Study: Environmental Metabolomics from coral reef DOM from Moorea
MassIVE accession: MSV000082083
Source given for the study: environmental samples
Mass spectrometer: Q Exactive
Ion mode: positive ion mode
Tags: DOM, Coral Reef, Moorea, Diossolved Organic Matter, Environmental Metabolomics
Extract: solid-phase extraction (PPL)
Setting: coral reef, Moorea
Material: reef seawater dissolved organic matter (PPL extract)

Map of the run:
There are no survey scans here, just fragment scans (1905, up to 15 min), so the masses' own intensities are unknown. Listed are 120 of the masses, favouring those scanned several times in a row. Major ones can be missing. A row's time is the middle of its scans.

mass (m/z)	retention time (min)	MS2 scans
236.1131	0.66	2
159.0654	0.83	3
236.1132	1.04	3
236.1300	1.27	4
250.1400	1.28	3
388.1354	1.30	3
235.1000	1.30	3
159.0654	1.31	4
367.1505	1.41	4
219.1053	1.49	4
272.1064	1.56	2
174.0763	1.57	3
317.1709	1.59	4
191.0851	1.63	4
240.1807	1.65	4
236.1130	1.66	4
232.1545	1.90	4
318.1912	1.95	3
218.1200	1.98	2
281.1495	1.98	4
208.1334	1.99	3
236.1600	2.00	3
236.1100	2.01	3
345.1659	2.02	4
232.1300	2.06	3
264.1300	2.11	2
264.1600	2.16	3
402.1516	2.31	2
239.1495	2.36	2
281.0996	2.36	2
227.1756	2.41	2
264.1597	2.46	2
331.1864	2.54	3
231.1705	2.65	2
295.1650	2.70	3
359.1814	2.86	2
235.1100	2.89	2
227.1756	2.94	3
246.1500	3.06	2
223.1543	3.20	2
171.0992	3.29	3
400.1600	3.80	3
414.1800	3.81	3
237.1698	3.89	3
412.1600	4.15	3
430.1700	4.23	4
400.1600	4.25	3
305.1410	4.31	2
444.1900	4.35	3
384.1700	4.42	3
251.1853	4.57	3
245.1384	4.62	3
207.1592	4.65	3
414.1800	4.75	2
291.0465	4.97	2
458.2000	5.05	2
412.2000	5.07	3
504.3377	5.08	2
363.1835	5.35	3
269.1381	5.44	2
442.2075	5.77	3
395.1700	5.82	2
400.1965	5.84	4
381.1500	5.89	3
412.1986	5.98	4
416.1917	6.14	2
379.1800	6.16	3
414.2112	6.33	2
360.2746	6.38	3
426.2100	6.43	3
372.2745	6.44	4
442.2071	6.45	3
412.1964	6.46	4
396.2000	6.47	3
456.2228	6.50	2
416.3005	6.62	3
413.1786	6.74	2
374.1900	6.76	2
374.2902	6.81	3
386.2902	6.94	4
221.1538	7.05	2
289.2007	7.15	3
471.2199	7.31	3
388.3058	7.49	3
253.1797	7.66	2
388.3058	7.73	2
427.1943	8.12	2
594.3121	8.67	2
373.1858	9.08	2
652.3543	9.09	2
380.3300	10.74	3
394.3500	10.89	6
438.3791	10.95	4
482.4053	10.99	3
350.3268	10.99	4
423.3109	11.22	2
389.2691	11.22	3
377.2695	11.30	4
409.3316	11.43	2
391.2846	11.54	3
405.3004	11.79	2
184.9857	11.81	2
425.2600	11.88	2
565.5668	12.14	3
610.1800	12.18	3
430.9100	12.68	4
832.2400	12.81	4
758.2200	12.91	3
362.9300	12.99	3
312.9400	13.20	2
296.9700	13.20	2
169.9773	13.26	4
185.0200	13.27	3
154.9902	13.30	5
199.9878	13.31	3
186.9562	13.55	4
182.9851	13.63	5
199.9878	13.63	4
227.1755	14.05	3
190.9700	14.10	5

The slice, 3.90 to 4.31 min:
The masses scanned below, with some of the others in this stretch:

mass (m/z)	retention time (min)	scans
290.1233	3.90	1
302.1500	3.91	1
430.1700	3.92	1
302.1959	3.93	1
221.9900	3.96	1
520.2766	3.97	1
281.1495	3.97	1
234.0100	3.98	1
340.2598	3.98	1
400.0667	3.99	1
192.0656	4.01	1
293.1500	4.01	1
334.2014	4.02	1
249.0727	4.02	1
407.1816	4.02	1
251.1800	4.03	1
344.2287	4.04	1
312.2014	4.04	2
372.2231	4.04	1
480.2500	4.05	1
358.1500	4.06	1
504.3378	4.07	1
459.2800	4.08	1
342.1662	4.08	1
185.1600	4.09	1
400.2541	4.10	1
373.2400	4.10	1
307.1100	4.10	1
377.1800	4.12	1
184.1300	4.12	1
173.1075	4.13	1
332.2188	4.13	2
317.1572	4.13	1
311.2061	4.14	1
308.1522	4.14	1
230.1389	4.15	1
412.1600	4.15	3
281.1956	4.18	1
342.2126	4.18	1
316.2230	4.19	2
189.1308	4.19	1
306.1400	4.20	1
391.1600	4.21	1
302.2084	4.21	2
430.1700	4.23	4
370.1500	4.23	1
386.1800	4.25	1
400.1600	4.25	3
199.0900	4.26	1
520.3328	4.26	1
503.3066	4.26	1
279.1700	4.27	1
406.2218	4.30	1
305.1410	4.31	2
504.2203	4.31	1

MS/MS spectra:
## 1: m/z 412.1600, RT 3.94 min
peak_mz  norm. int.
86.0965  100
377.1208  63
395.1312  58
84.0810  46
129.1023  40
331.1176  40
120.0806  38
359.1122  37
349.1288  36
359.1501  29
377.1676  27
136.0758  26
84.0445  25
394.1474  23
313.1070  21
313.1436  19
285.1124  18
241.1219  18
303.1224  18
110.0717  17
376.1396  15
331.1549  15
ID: Tentative composition C19H26NO9+. (p = 0.82).
Peak formulas, by exact mass:
m/z 376.1396 C19H22NO7+
m/z 359.1122 C19H19O7+
m/z 349.1288 C18H21O7+
m/z 331.1176 C18H19O6+
m/z 313.1070 C18H17O5+
m/z 303.1224 C17H19O5+
m/z 285.1124 C17H17O4+
m/z 241.1219 C16H17O2+
m/z 136.0758 C8H10NO+
m/z 120.0806 C8H10N+
m/z 86.0965 C5H12N+
m/z 84.0810 C5H10N+
m/z 84.0445 C4H6NO+

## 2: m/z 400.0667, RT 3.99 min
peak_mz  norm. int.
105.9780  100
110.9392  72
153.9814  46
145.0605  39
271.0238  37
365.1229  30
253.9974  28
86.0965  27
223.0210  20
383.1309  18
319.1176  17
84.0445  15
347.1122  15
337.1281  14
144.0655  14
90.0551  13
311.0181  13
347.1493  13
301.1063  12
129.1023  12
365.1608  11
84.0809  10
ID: C12H22N3O6S3+; most likely C12H21N3O6S3 as [M+H]+. No structure assigned. (p = 0.74).
Peak formulas, by exact mass:
m/z 311.0181 C9H15N2O4S3+
m/z 271.0238 C7H15N2O3S3+
m/z 253.9974 C7H12NO3S3+
m/z 223.0210 C6H11N2O3S2+
m/z 153.9814 C2H4NO5S+
m/z 145.0605 C5H9N2O3+
m/z 144.0655 C6H10NO3+
m/z 129.1023 C6H13N2O+
m/z 90.0551 C3H8NO2+
m/z 86.0965 C5H12N+
m/z 84.0809 C5H10N+
m/z 84.0445 C4H6NO+

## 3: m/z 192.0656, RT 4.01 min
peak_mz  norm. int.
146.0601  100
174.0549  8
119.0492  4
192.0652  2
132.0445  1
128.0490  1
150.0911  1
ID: Likely (2-oxo-2,3-dihydro-1H-indol-3-yl)acetic acid, O=C(O)CC1C(O)=Nc2ccccc21 (C10H9NO3, [M+H]+). (p = 0.77). Class: Indoles and derivatives.
Ranked candidates for C10H9NO3 [M+H]+:
0.77 (2-oxo-2,3-dihydro-1H-indol-3-yl)acetic acid, O=C(O)CC1C(O)=Nc2ccccc21
0.03 4-hydroxy-1,2-dihydroquinoline-2-carboxylic acid, O=C(O)C1C=C(O)c2ccccc2N1
0.20 not listed
Peak formulas, by exact mass:
m/z 192.0652 C10H10NO3+ (precursor)
m/z 174.0549 C10H8NO2+
m/z 146.0601 C9H8NO+
m/z 119.0492 C8H7O+

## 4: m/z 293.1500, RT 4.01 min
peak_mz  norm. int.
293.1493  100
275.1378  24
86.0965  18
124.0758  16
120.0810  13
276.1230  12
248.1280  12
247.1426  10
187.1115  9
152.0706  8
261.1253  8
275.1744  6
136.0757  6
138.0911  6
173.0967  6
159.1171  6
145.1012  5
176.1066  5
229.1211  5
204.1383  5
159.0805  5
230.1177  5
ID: Tentative composition C15H21N2O4+. (p = 0.70).
Peak formulas, by exact mass:
m/z 293.1493 C15H21N2O4+ (precursor)
m/z 276.1230 C15H18NO4+
m/z 248.1280 C14H18NO3+
m/z 230.1177 C14H16NO2+
m/z 204.1383 C13H18NO+
m/z 187.1115 C13H15O+
m/z 176.1066 C11H14NO+
m/z 173.0967 C12H13O+
m/z 159.1171 C12H15+
m/z 159.0805 C11H11O+
m/z 152.0706 C8H10NO2+
m/z 145.1012 C11H13+
m/z 138.0911 C8H12NO+
m/z 136.0757 C8H10NO+
m/z 124.0758 C7H10NO+
m/z 120.0810 C8H10N+
m/z 86.0965 C5H12N+

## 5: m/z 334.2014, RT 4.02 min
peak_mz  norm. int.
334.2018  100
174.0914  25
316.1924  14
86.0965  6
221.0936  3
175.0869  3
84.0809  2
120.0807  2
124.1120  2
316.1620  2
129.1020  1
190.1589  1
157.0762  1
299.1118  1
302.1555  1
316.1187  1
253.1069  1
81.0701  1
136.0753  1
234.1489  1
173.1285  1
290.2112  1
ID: C19H28NO4+; most likely C19H27NO4 as [M+H]+. No structure assigned. (p = 0.75).
Peak formulas, by exact mass:
m/z 334.2018 C19H28NO4+ (precursor)
m/z 190.1589 C13H20N+
m/z 174.0914 C11H12NO+
m/z 124.1120 C8H14N+
m/z 120.0807 C8H10N+
m/z 86.0965 C5H12N+
m/z 84.0809 C5H10N+
m/z 81.0701 C6H9+

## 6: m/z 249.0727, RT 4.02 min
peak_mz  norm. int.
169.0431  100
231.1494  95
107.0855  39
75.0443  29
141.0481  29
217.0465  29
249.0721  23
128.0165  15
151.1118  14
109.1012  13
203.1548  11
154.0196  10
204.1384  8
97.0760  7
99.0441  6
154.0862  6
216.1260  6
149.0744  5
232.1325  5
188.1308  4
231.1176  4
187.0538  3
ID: Losses from the precursor: CH4O to 217.0465. Small ions: 109.1012 C8H13+, 107.0855 C8H11+, 99.0441 C5H7O2+, 75.0443 C3H7O2+.

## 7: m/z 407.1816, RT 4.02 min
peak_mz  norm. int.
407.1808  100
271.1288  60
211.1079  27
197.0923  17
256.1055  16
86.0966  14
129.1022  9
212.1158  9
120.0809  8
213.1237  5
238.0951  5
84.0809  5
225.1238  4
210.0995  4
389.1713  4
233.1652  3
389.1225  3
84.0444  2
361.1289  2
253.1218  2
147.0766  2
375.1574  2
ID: Tentative composition C20H27N2O7+. (p = 0.72).
Peak formulas, by exact mass:
m/z 407.1808 C20H27N2O7+ (precursor)
m/z 389.1713 C20H25N2O6+
m/z 271.1288 C12H19N2O5+
m/z 256.1055 C11H16N2O5+•
m/z 233.1652 C14H21N2O+
m/z 225.1238 C11H17N2O3+
m/z 213.1237 C10H17N2O3+
m/z 212.1158 C10H16N2O3+•
m/z 211.1079 C10H15N2O3+
m/z 197.0923 C9H13N2O3+
m/z 129.1022 C6H13N2O+
m/z 120.0809 C8H10N+
m/z 86.0966 C5H12N+
m/z 84.0809 C5H10N+

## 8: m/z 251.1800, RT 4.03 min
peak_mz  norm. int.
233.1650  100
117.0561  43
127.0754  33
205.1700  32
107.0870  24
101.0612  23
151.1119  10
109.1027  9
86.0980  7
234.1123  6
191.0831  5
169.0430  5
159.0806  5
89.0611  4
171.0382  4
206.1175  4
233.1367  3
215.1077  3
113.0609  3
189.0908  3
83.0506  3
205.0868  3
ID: No confident match or formula.

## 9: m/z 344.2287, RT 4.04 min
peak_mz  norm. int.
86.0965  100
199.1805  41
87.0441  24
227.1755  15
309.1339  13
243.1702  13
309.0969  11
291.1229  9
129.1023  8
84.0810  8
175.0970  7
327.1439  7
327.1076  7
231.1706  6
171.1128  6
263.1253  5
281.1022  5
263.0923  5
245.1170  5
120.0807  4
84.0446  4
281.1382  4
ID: Small ions: 171.1128 C8H15N2O2+, 129.1023 C6H13N2O+, 87.0441 C4H7O2+, 86.0965 C5H12N+, 84.0810 C5H10N+.

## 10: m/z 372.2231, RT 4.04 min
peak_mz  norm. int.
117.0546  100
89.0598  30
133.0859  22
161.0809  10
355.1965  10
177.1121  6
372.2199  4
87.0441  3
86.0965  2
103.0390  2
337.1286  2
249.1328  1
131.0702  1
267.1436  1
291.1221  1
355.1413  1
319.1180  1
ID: Likely COC(=O)COCCOCCOCCOCCOCCOCCO (C15H30O9, [M+NH4]+). (p = 0.73). Class: Carboxylic acids and derivatives.
Ranked candidates for C15H30O9 [M+NH4]+:
0.73 COC(=O)COCCOCCOCCOCCOCCOCCO
0.05 O=C(O)CCOCCOCCOCCOCCOCCOCCO
0.22 not listed
Peak formulas, by exact mass:
m/z 372.2199 C15H34NO9+ (precursor)
m/z 355.1965 C15H31O9+
m/z 177.1121 C8H17O4+ from *CCOCCOCCOCCO
m/z 161.0809 C7H13O4+
m/z 133.0859 C6H13O3+ from *CCOCCOCCO
m/z 117.0546 C5H9O3+
m/z 89.0598 C4H9O2+ from *CCOCCO

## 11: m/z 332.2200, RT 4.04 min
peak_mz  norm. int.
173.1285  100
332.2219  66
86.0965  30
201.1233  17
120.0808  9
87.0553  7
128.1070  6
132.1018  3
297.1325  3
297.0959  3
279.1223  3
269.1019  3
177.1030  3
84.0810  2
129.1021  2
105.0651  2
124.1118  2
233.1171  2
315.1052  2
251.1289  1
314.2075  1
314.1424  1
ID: Small ions: 173.1285 C8H17N2O2+, 128.1070 C7H14NO+, 120.0808 C8H10N+, 87.0553 C3H7N2O+, 86.0965 C5H12N+.

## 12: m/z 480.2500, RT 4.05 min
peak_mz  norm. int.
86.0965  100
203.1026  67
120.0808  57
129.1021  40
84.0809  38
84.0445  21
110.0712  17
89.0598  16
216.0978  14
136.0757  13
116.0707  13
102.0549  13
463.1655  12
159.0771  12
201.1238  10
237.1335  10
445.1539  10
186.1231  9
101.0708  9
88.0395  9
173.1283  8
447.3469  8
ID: Candidate ion formulas, none certain: C22H39N3NaO5S+ 0.11. Small ions: 173.1283 C8H17N2O2+, 136.0757 C8H10NO+, 129.1021 C6H13N2O+, 120.0808 C8H10N+, 116.0707 C5H10NO2+, 110.0712 C5H8N3+, 102.0549 C4H8NO2+, 101.0708 C4H9N2O+, 89.0598 C4H9O2+, 88.0395 C3H6NO2+, 86.0965 C5H12N+, 84.0809 C5H10N+, 84.0445 C4H6NO+.

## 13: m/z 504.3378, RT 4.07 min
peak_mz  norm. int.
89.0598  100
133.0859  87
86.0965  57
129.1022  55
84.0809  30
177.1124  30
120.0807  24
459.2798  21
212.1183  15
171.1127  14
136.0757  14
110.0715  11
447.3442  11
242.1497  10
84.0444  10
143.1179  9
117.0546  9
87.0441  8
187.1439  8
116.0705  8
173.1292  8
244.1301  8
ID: Tentative composition C22H50NO11+. (p = 0.51).
Peak formulas, by exact mass:
m/z 459.2798 C20H43O11+
m/z 177.1124 C8H17O4+
m/z 133.0859 C6H13O3+
m/z 117.0546 C5H9O3+
m/z 89.0598 C4H9O2+
m/z 87.0441 C4H7O2+

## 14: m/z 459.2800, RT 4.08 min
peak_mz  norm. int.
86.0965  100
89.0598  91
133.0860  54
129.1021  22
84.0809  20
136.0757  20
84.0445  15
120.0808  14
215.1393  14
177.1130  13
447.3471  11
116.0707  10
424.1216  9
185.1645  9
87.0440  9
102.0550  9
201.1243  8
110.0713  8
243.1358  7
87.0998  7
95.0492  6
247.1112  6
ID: Small ions: 136.0757 C8H10NO+, 133.0860 C6H13O3+, 129.1021 C6H13N2O+, 120.0808 C8H10N+, 116.0707 C5H10NO2+, 110.0713 C5H8N3+, 102.0550 C4H8NO2+, 95.0492 C6H7O+, 89.0598 C4H9O2+, 87.0440 C4H7O2+, 86.0965 C5H12N+, 84.0809 C5H10N+, 84.0445 C4H6NO+.

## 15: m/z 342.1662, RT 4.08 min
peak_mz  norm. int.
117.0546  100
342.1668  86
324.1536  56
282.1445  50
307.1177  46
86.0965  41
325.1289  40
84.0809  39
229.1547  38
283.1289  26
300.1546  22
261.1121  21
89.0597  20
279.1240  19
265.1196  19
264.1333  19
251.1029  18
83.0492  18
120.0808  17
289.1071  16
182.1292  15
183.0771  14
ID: Tentative composition C15H24N3O6+. (p = 0.65).
Peak formulas, by exact mass:
m/z 342.1668 C15H24N3O6+ (precursor)
m/z 300.1546 C13H22N3O5+
m/z 283.1289 C13H19N2O5+
m/z 282.1445 C13H20N3O4+
m/z 251.1029 C12H15N2O4+
m/z 229.1547 C11H21N2O3+
m/z 183.0771 C8H11N2O3+
m/z 182.1292 C9H16N3O+
m/z 120.0808 C8H10N+
m/z 117.0546 C5H9O3+
m/z 89.0597 C4H9O2+
m/z 86.0965 C5H12N+
m/z 84.0809 C5H10N+
m/z 83.0492 C5H7O+

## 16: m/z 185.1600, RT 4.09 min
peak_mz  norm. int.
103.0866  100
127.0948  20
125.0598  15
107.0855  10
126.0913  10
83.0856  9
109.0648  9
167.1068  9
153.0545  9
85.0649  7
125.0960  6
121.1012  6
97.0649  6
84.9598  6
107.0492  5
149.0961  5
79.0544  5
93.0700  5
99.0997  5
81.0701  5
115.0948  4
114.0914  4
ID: No confident match or formula.

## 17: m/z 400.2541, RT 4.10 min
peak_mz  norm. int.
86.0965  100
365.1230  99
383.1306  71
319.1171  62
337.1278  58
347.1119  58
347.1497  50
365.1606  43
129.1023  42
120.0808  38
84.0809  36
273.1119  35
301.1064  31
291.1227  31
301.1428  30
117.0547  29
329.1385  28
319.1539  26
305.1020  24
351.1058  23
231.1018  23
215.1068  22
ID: Composition C17H38NO9+; not identified further. Some main peaks are unassigned, so the spectrum may be mixed.

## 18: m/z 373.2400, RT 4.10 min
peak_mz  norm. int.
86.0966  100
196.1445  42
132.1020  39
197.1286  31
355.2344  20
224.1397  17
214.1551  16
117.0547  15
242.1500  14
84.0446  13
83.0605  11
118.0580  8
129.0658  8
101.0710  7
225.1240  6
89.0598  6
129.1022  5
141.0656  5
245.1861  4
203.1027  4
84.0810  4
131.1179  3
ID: Small ions: 132.1020 C6H14NO2+, 129.0658 C5H9N2O2+, 117.0547 C5H9O3+, 101.0710 C4H9N2O+, 89.0598 C4H9O2+, 86.0966 C5H12N+, 84.0446 C4H6NO+, 83.0605 C4H7N2+.

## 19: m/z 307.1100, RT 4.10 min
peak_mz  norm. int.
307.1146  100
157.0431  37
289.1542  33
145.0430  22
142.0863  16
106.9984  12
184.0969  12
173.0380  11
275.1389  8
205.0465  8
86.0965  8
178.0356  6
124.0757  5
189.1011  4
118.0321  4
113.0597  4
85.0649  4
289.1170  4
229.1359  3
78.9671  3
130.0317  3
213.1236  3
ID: Small ions: 142.0863 C7H12NO2+, 124.0757 C7H10NO+, 113.0597 C6H9O2+, 86.0965 C5H12N+, 85.0649 C5H9O+.

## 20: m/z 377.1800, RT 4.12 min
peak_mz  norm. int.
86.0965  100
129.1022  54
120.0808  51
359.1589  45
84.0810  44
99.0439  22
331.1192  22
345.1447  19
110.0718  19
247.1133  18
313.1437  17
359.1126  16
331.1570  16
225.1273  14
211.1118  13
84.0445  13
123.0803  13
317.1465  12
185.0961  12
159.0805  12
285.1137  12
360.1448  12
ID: Candidate ion formulas, none certain: C21H27ClFN2O+ 0.15. Small ions: 129.1022 C6H13N2O+, 123.0803 C8H11O+, 120.0808 C8H10N+, 110.0718 C5H8N3+, 99.0439 C5H7O2+, 86.0965 C5H12N+, 84.0810 C5H10N+, 84.0445 C4H6NO+.

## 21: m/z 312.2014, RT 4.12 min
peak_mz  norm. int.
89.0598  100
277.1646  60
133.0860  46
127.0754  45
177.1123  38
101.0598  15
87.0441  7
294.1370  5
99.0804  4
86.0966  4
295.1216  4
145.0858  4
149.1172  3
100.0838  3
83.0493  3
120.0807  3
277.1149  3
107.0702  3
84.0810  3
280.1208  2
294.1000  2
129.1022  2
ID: C13H30NO7+; most likely C13H26O7 as [M+NH4]+. No structure assigned. (p = 0.77).
Peak formulas, by exact mass:
m/z 277.1646 C13H25O6+
m/z 177.1123 C8H17O4+
m/z 133.0860 C6H13O3+
m/z 127.0754 C7H11O2+
m/z 101.0598 C5H9O2+
m/z 99.0804 C6H11O+
m/z 89.0598 C4H9O2+
m/z 87.0441 C4H7O2+

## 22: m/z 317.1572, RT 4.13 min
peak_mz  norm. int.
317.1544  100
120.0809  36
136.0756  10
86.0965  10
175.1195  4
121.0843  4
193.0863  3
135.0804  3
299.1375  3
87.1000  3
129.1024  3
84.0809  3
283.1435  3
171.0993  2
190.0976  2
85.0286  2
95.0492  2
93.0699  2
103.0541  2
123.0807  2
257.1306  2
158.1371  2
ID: Small ions: 136.0756 C8H10NO+, 135.0804 C9H11O+, 129.1024 C6H13N2O+, 123.0807 C8H11O+, 120.0809 C8H10N+, 103.0541 C8H7+, 95.0492 C6H7O+, 93.0699 C7H9+, 86.0965 C5H12N+, 85.0286 C4H5O2+, 84.0809 C5H10N+.

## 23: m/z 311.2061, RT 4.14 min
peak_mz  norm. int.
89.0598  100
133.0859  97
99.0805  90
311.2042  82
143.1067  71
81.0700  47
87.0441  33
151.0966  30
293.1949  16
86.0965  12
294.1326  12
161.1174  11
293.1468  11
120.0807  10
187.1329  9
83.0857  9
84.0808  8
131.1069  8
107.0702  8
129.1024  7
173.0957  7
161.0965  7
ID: Losses from the precursor: H2O to 293.1949. Small ions: 161.1174 C8H17O3+, 151.0966 C6H15O4+, 133.0859 C6H13O3+, 131.1069 C7H15O2+, 129.1024 C6H13N2O+, 120.0807 C8H10N+, 107.0702 C4H11O3+, 99.0805 C6H11O+, 89.0598 C4H9O2+, 87.0441 C4H7O2+, 86.0965 C5H12N+, 84.0808 C5H10N+, 83.0857 C6H11+, 81.0700 C6H9+.

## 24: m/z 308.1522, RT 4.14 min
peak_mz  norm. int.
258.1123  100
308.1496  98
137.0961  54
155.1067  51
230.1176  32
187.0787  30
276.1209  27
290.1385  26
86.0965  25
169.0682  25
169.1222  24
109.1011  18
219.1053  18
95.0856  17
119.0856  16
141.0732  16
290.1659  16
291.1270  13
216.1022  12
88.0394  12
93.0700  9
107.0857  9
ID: Small ions: 169.1222 C10H17O2+, 155.1067 C9H15O2+, 137.0961 C9H13O+, 119.0856 C9H11+, 109.1011 C8H13+, 107.0857 C8H11+, 95.0856 C7H11+, 93.0700 C7H9+, 88.0394 C3H6NO2+, 86.0965 C5H12N+.

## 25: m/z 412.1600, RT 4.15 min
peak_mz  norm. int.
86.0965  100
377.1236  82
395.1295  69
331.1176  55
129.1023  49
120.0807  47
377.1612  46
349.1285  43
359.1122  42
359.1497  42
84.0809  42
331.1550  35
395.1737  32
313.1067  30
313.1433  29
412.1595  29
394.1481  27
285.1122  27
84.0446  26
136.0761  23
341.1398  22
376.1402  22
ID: Tentative composition C19H26NO9+. (p = 0.82).
Peak formulas, by exact mass:
m/z 412.1595 C19H26NO9+ (precursor)
m/z 377.1236 C19H21O8+
m/z 376.1402 C19H22NO7+
m/z 359.1122 C19H19O7+
m/z 349.1285 C18H21O7+
m/z 331.1176 C18H19O6+
m/z 313.1067 C18H17O5+
m/z 285.1122 C17H17O4+
m/z 136.0761 C8H10NO+
m/z 120.0807 C8H10N+
m/z 86.0965 C5H12N+
m/z 84.0809 C5H10N+
m/z 84.0446 C4H6NO+

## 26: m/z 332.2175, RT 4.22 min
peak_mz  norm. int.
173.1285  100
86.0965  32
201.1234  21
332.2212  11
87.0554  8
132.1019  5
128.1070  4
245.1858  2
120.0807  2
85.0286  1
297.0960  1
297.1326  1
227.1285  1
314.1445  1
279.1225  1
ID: C15H30N3O5+; most likely C15H29N3O5 as [M+H]+. No structure assigned. (p = 0.99). Class: Carboxylic acids and derivatives.
Ranked candidates for C15H29N3O5 [M+H]+:
0.16 Ser-Ile-Ile, CCC(C)C(NC(=O)C(NC(=O)C(N)CO)C(C)CC)C(=O)O
0.10 Ser-Ile-Leu, CCC(C)C(NC(=O)C(N)CO)C(=O)NC(CC(C)C)C(=O)O
0.04 Ser-Leu-Leu, CC(C)CC(NC(=O)C(CC(C)C)NC(=O)C(N)CO)C(=O)O
0.04 Ser-Leu-Ile, CCC(C)C(NC(=O)C(CC(C)C)NC(=O)C(N)CO)C(=O)O
0.66 not listed
Peak formulas, by exact mass:
m/z 332.2212 C15H30N3O5+ (precursor)
m/z 201.1234 C9H17N2O3+
m/z 173.1285 C8H17N2O2+
m/z 132.1019 C6H14NO2+
m/z 128.1070 C7H14NO+
m/z 87.0554 C3H7N2O+
m/z 86.0965 C5H12N+

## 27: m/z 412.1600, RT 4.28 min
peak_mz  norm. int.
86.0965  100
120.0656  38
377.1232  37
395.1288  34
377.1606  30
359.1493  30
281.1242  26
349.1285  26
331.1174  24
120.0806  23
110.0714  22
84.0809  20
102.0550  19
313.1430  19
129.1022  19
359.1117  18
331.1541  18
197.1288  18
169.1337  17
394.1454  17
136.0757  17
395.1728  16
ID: Tentative composition C19H26NO9+. (p = 0.82).
Peak formulas, by exact mass:
m/z 377.1232 C19H21O8+
m/z 359.1117 C19H19O7+
m/z 349.1285 C18H21O7+
m/z 331.1174 C18H19O6+
m/z 136.0757 C8H10NO+
m/z 120.0806 C8H10N+
m/z 120.0656 C4H10NO3+
m/z 102.0550 C4H8NO2+
m/z 86.0965 C5H12N+
m/z 84.0809 C5H10N+

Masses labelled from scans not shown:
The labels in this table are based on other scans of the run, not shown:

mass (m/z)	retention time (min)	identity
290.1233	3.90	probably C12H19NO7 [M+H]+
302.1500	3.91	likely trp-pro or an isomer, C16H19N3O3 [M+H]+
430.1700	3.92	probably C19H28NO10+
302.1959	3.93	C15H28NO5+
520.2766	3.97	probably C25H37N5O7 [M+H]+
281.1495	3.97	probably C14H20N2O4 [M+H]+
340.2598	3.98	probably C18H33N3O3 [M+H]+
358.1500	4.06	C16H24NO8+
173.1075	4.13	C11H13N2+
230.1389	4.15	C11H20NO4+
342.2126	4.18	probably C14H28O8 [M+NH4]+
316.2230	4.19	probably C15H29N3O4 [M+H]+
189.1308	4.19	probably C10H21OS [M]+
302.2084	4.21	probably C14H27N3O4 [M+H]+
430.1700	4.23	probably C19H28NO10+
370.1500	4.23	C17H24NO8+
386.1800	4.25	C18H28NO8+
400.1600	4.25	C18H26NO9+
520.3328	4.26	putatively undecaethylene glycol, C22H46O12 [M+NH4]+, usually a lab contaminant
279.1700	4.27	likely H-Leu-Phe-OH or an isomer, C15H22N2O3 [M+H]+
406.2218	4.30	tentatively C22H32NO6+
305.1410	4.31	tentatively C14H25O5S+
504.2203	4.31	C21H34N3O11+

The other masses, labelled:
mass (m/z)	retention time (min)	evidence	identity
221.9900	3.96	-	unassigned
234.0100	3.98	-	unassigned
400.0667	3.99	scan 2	probably C12H21N3O6S3 [M+H]+
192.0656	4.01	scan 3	likely (2-oxo-2,3-dihydro-1H-indol-3-yl)acetic acid, C10H9NO3 [M+H]+
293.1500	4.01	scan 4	tentatively C15H21N2O4+
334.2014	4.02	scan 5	probably C19H27NO4 [M+H]+
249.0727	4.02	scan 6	unassigned
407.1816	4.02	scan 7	tentatively C20H27N2O7+
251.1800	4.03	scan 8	unassigned
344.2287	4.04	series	probably an ethoxylated polymer, one of a series with steps of C2H4O
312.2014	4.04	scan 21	probably C13H26O7 [M+NH4]+
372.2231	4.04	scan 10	likely COC(=O)COCCOCCOCCOCCOCCOCCO, C15H30O9 [M+NH4]+, usually a lab contaminant
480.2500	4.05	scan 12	unassigned
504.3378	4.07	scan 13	tentatively C22H50NO11+
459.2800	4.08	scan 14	unassigned
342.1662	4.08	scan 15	tentatively C15H24N3O6+
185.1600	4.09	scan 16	unassigned
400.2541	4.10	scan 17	probably C17H38NO9+ (the spectrum may be mixed)
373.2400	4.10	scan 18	unassigned
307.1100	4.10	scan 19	unassigned
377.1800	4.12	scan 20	unassigned
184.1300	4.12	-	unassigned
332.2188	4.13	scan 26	probably C15H29N3O5 [M+H]+
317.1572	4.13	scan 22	unassigned
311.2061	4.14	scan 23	unassigned
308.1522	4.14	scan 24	unassigned
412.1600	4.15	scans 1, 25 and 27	tentatively C19H26NO9+
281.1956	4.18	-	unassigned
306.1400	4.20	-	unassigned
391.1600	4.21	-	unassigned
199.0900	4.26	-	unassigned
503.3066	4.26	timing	probably [M+H]+ of the molecule that gives 520.3328 (putatively undecaethylene glycol), usually a lab contaminant

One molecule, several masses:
- At 4.26 min, 2 masses probably come from one molecule, putatively undecaethylene glycol (C22H46O12), usually a lab contaminant: 520.3328 [M+NH4]+ and 503.3066 [M+H]+.